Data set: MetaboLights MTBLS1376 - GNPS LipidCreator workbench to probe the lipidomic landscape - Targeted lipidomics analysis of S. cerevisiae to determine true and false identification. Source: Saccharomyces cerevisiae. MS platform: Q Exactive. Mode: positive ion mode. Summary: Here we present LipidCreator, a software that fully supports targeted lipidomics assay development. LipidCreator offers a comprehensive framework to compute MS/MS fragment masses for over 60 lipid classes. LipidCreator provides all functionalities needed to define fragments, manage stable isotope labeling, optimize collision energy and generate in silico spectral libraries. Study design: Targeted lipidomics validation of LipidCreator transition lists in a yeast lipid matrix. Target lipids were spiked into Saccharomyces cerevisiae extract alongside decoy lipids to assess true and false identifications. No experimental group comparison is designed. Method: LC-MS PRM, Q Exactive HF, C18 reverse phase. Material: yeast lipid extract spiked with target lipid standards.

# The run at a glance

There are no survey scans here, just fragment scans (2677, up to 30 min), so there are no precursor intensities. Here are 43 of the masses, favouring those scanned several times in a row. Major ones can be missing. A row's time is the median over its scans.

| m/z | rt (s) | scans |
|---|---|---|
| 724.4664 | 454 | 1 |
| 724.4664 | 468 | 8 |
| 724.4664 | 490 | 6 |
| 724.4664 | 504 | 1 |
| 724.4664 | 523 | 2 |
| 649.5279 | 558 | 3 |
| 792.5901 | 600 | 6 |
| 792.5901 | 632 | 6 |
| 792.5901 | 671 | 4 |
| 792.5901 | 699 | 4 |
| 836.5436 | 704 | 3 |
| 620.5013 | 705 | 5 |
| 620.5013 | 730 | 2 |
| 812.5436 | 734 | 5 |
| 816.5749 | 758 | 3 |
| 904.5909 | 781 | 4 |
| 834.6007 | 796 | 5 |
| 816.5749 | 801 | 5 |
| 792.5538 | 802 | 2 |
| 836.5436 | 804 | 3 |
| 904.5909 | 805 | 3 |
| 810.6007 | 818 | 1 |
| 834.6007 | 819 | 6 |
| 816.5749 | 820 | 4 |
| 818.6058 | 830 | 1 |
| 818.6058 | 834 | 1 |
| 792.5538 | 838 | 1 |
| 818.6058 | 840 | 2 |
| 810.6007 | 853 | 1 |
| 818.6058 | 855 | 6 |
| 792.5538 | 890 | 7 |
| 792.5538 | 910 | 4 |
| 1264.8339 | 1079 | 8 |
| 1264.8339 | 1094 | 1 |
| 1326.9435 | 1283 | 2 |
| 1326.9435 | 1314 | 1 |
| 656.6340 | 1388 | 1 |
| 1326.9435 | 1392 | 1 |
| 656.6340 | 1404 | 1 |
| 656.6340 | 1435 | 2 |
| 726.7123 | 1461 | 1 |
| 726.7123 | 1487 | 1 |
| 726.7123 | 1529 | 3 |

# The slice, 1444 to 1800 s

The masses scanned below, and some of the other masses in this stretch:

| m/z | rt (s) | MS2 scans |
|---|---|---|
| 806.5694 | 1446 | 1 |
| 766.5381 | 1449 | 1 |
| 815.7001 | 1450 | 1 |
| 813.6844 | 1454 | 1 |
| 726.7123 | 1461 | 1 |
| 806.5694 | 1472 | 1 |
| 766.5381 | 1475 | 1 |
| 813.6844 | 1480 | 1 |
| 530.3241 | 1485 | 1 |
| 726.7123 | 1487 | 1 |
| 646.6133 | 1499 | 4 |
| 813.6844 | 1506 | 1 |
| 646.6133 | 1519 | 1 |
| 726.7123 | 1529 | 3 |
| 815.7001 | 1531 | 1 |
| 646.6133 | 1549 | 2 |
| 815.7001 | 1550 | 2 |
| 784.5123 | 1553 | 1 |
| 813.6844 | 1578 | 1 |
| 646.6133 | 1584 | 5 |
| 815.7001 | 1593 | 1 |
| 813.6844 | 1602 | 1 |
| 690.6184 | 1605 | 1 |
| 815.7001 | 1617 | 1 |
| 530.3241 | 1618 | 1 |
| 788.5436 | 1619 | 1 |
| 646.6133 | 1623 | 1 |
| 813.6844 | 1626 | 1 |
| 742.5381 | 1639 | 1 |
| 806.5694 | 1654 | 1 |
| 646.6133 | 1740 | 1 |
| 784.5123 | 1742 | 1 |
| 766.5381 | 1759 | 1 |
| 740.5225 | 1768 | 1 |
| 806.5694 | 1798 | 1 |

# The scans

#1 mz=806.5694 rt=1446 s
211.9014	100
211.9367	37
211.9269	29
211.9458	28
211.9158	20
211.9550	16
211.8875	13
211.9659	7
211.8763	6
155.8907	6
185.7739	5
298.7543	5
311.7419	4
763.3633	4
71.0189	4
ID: Best ion formula, uncertain: C46H81NO8P+. Much of the strong signal is not assigned to this ion.

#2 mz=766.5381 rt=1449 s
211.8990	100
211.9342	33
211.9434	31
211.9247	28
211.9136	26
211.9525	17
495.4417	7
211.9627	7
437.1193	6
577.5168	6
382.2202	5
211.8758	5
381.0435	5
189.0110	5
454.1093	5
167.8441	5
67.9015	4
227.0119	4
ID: Best ion formula, uncertain: C43H77NO8P+. Much of the strong signal is not assigned to this ion.

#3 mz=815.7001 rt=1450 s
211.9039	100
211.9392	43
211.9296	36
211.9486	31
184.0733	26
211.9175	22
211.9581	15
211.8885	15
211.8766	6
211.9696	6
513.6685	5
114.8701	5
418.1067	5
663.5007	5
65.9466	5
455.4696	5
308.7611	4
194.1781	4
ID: The ion is C47H96N2O6P+. Much of the strong signal is not assigned to this ion.

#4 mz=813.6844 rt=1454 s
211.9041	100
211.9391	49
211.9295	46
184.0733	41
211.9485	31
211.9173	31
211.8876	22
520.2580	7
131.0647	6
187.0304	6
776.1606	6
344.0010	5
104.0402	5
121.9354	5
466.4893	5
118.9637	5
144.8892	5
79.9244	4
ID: The ion is C47H94N2O6P+. Much of the strong signal is not assigned to this ion.

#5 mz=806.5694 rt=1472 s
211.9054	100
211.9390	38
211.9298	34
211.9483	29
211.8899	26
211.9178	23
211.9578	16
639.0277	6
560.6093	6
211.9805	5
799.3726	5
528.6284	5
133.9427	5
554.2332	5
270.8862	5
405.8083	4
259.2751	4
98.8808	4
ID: Best ion formula, uncertain: C46H81NO8P+. Much of the strong signal is not assigned to this ion.

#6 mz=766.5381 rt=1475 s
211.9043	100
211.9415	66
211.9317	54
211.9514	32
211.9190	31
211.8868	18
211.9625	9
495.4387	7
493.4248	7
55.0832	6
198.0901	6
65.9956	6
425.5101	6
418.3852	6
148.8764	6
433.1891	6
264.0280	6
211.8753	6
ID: Best ion formula, uncertain: C43H77NO8P+. Much of the strong signal is not assigned to this ion.

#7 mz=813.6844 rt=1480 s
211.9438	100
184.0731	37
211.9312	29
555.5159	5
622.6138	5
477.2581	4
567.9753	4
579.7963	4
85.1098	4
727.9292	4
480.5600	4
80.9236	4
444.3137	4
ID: Best ion formula, uncertain: C47H94N2O6P+. Much of the strong signal is not assigned to this ion.

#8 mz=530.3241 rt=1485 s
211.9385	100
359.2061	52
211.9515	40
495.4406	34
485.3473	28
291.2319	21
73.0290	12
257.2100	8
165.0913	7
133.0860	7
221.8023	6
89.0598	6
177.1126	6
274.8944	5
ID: Fragments with one fitting formula: 165.0913 C10H13O2+, 133.0860 C6H13O3+, 89.0598 C4H9O2+.

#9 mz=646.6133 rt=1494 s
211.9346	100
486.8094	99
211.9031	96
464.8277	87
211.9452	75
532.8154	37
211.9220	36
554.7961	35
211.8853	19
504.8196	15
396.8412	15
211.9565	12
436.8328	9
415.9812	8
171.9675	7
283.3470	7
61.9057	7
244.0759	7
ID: Reads as inorganic or metal-containing ion. Confidence 0.80.

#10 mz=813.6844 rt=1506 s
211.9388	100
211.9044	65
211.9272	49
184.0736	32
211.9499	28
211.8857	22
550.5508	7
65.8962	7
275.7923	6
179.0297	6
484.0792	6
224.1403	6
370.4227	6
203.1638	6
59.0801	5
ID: Best ion formula, uncertain: C47H94N2O6P+. The call may need more than this one scan. Much of the strong signal is not assigned to this ion.

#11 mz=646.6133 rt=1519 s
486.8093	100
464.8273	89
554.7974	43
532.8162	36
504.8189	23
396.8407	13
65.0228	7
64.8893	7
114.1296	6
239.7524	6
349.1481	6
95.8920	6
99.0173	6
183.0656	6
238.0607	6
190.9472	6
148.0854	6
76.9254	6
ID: Reads as inorganic or metal-containing ion. Confidence 0.80.

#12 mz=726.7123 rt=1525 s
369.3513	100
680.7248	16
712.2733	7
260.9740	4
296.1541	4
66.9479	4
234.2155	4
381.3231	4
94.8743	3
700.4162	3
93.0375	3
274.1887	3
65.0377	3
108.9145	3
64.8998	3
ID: Lipid: CE 22:0 (C49H88O2, [M+NH4]+).
Fragment ions: 369.3513 C27H45+

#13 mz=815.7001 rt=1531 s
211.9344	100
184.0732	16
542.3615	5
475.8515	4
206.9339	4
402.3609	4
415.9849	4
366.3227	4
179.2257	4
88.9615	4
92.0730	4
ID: Best ion formula, uncertain: C47H96N2O6P+. This scan alone may not settle the call. Much of the strong signal is not assigned to this ion.

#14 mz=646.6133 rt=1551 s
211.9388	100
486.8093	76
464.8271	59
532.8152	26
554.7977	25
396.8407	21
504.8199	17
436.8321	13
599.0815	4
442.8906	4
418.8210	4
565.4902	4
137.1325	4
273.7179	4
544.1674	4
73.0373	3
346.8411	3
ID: Reads as inorganic or metal-containing ion. Confidence 0.80.

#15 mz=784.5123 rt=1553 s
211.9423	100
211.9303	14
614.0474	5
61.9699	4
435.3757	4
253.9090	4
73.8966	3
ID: Best ion formula, uncertain: C42H75NO10P+. Much of the strong signal is not assigned to this ion.

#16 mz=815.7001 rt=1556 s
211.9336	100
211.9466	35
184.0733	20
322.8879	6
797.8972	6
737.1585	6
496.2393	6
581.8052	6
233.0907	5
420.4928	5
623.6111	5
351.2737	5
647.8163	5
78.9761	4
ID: Best ion formula, uncertain: C47H96N2O6P+. Much of the strong signal is not assigned to this ion.

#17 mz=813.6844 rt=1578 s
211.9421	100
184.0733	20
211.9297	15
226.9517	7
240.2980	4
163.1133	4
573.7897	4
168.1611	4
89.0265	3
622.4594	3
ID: Best ion formula, uncertain: C47H94N2O6P+. This scan alone may not settle the call. Much of the strong signal is not assigned to this ion.

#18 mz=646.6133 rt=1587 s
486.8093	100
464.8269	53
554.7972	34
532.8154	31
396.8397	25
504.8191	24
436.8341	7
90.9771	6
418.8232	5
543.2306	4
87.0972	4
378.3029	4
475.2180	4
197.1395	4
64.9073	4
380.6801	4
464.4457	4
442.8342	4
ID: Reads as inorganic or metal-containing ion. Confidence 0.80.

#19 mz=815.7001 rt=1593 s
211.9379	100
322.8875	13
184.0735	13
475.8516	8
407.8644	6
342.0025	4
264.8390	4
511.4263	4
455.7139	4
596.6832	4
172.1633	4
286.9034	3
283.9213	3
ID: Best ion formula, uncertain: C47H96N2O6P+. This scan alone may not settle the call. Much of the strong signal is not assigned to this ion.

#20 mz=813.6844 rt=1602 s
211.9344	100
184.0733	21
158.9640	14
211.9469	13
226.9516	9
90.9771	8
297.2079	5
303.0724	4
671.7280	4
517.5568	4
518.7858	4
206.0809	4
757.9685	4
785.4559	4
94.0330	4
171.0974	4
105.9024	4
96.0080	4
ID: Best ion formula, uncertain: C47H94N2O6P+. Much of the strong signal is not assigned to this ion.

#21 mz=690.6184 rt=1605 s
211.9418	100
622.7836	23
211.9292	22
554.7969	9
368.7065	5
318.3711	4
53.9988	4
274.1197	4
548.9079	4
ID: Reads as inorganic or metal-containing ion. Confidence 0.65.

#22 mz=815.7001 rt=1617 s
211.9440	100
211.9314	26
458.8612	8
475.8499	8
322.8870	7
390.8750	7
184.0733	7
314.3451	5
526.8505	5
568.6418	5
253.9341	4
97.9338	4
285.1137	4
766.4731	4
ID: Best ion formula, uncertain: C47H96N2O6P+. This scan alone may not settle the call. Much of the strong signal is not assigned to this ion.

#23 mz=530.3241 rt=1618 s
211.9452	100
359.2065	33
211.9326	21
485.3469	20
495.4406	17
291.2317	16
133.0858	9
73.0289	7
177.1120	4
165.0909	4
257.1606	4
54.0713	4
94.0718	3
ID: Fragments with one fitting formula: 133.0858 C6H13O3+, 73.0289 C3H5O2+.

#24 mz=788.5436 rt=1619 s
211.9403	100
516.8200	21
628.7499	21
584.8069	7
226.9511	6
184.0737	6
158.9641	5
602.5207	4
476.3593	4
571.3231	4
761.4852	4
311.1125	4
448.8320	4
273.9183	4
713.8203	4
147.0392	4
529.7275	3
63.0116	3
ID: Best ion formula, uncertain: C42H79NO10P+. The call may need more than this one scan. Much of the strong signal is not assigned to this ion.

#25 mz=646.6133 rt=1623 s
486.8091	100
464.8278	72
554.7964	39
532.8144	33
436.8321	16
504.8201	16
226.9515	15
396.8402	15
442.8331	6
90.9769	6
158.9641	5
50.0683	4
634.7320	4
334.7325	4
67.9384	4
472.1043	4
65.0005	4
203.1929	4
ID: Reads as inorganic or metal-containing ion. Confidence 0.80.

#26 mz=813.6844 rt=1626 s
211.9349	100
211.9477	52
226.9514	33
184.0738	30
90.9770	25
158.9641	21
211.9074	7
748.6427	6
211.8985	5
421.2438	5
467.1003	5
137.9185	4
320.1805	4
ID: Best ion formula, uncertain: C47H94N2O6P+. Much of the strong signal is not assigned to this ion.

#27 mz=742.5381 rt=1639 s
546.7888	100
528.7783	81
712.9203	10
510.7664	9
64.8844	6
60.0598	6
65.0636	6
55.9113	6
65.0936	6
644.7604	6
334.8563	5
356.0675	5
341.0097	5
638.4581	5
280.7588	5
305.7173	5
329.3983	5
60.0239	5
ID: Best ion formula, uncertain: C41H77NO8P+. The call may need more than this one scan. Much of the strong signal is not assigned to this ion.

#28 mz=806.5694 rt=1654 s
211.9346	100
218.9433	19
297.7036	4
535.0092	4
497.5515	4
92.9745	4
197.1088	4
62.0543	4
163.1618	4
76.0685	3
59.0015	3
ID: Best ion formula, uncertain: C46H81NO8P+. Much of the strong signal is not assigned to this ion.

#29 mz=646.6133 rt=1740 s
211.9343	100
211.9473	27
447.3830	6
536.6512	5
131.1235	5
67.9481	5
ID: Reads as inorganic or metal-containing ion. Confidence 0.65.

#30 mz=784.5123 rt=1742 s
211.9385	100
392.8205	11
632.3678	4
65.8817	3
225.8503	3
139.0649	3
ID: Best ion formula, uncertain: C42H75NO10P+. Much of the strong signal is not assigned to this ion.

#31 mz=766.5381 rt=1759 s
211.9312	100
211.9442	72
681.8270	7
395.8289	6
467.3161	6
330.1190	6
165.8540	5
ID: Best ion formula, uncertain: C43H77NO8P+. Much of the strong signal is not assigned to this ion.

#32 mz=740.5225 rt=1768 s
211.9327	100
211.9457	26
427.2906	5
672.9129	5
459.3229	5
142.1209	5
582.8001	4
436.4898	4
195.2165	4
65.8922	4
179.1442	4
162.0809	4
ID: Best ion formula, uncertain: C41H75NO8P+. Much of the strong signal is not assigned to this ion.

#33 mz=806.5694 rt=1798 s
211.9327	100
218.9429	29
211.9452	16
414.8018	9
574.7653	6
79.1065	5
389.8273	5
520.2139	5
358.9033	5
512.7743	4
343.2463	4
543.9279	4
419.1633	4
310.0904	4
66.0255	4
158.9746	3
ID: Best ion formula, uncertain: C46H81NO8P+. Much of the strong signal is not assigned to this ion.

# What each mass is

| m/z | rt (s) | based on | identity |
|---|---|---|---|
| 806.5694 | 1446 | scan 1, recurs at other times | tentatively C46H81NO8P+ (the spectrum may be mixed) (perhaps background, or a peak's tail) |
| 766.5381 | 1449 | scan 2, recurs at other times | tentatively C43H77NO8P+ (the spectrum may be mixed) (perhaps background, or a peak's tail) |
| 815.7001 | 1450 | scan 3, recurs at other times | probably C47H96N2O6P+ (the spectrum may be mixed) (perhaps background, or a peak's tail) |
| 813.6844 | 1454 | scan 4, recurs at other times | probably C47H94N2O6P+ (the spectrum may be mixed) (perhaps background, or a peak's tail) |
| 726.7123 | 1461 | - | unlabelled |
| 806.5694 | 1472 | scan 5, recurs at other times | tentatively C46H81NO8P+ (the spectrum may be mixed) (perhaps background, or a peak's tail) |
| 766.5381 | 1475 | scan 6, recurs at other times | tentatively C43H77NO8P+ (the spectrum may be mixed) (perhaps background, or a peak's tail) |
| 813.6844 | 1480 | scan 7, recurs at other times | tentatively C47H94N2O6P+ (the spectrum may be mixed) (perhaps background, or a peak's tail) |
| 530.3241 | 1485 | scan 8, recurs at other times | unlabelled (perhaps background, or a peak's tail) |
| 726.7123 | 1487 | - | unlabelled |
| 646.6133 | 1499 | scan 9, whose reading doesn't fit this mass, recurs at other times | unlabelled (perhaps background, or a peak's tail) |
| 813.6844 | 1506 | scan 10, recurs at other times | tentatively C47H94N2O6P+ (the spectrum may be mixed) (perhaps background, or a peak's tail) |
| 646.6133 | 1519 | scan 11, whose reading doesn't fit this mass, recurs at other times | unlabelled (perhaps background, or a peak's tail) |
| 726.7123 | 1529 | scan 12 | CE 22:0, C49H88O2 [M+NH4]+ |
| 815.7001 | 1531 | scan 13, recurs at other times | tentatively C47H96N2O6P+ (the spectrum may be mixed) (perhaps background, or a peak's tail) |
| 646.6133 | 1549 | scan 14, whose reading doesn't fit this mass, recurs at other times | unlabelled (perhaps background, or a peak's tail) |
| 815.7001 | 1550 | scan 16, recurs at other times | tentatively C47H96N2O6P+ (the spectrum may be mixed) (perhaps background, or a peak's tail) |
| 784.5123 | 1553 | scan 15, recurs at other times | tentatively C42H75NO10P+ (the spectrum may be mixed) (perhaps background, or a peak's tail) |
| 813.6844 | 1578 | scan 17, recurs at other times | tentatively C47H94N2O6P+ (the spectrum may be mixed) (perhaps background, or a peak's tail) |
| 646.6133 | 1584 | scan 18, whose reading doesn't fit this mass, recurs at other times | unlabelled (perhaps background, or a peak's tail) |
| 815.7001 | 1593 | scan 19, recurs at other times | tentatively C47H96N2O6P+ (the spectrum may be mixed) (perhaps background, or a peak's tail) |
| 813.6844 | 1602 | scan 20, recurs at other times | tentatively C47H94N2O6P+ (the spectrum may be mixed) (perhaps background, or a peak's tail) |
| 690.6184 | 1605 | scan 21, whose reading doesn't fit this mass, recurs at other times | unlabelled (perhaps background, or a peak's tail) |
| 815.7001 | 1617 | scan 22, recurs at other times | tentatively C47H96N2O6P+ (the spectrum may be mixed) (perhaps background, or a peak's tail) |
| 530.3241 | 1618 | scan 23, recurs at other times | unlabelled (perhaps background, or a peak's tail) |
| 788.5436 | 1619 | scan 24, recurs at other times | tentatively C42H79NO10P+ (the spectrum may be mixed) (perhaps background, or a peak's tail) |
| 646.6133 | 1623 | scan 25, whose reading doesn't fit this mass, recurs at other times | unlabelled (perhaps background, or a peak's tail) |
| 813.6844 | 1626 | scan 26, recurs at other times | tentatively C47H94N2O6P+ (the spectrum may be mixed) (perhaps background, or a peak's tail) |
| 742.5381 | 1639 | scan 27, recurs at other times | tentatively C41H77NO8P+ (the spectrum may be mixed) (perhaps background, or a peak's tail) |
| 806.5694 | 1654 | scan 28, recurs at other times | tentatively C46H81NO8P+ (the spectrum may be mixed) (perhaps background, or a peak's tail) |
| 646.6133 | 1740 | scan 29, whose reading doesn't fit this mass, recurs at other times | unlabelled (perhaps background, or a peak's tail) |
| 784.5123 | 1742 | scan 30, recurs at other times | tentatively C42H75NO10P+ (the spectrum may be mixed) (perhaps background, or a peak's tail) |
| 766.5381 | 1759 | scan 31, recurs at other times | tentatively C43H77NO8P+ (the spectrum may be mixed) (perhaps background, or a peak's tail) |
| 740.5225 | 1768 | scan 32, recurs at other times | tentatively C41H75NO8P+ (the spectrum may be mixed) (perhaps background, or a peak's tail) |
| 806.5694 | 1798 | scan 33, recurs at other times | tentatively C46H81NO8P+ (the spectrum may be mixed) (perhaps background, or a peak's tail) |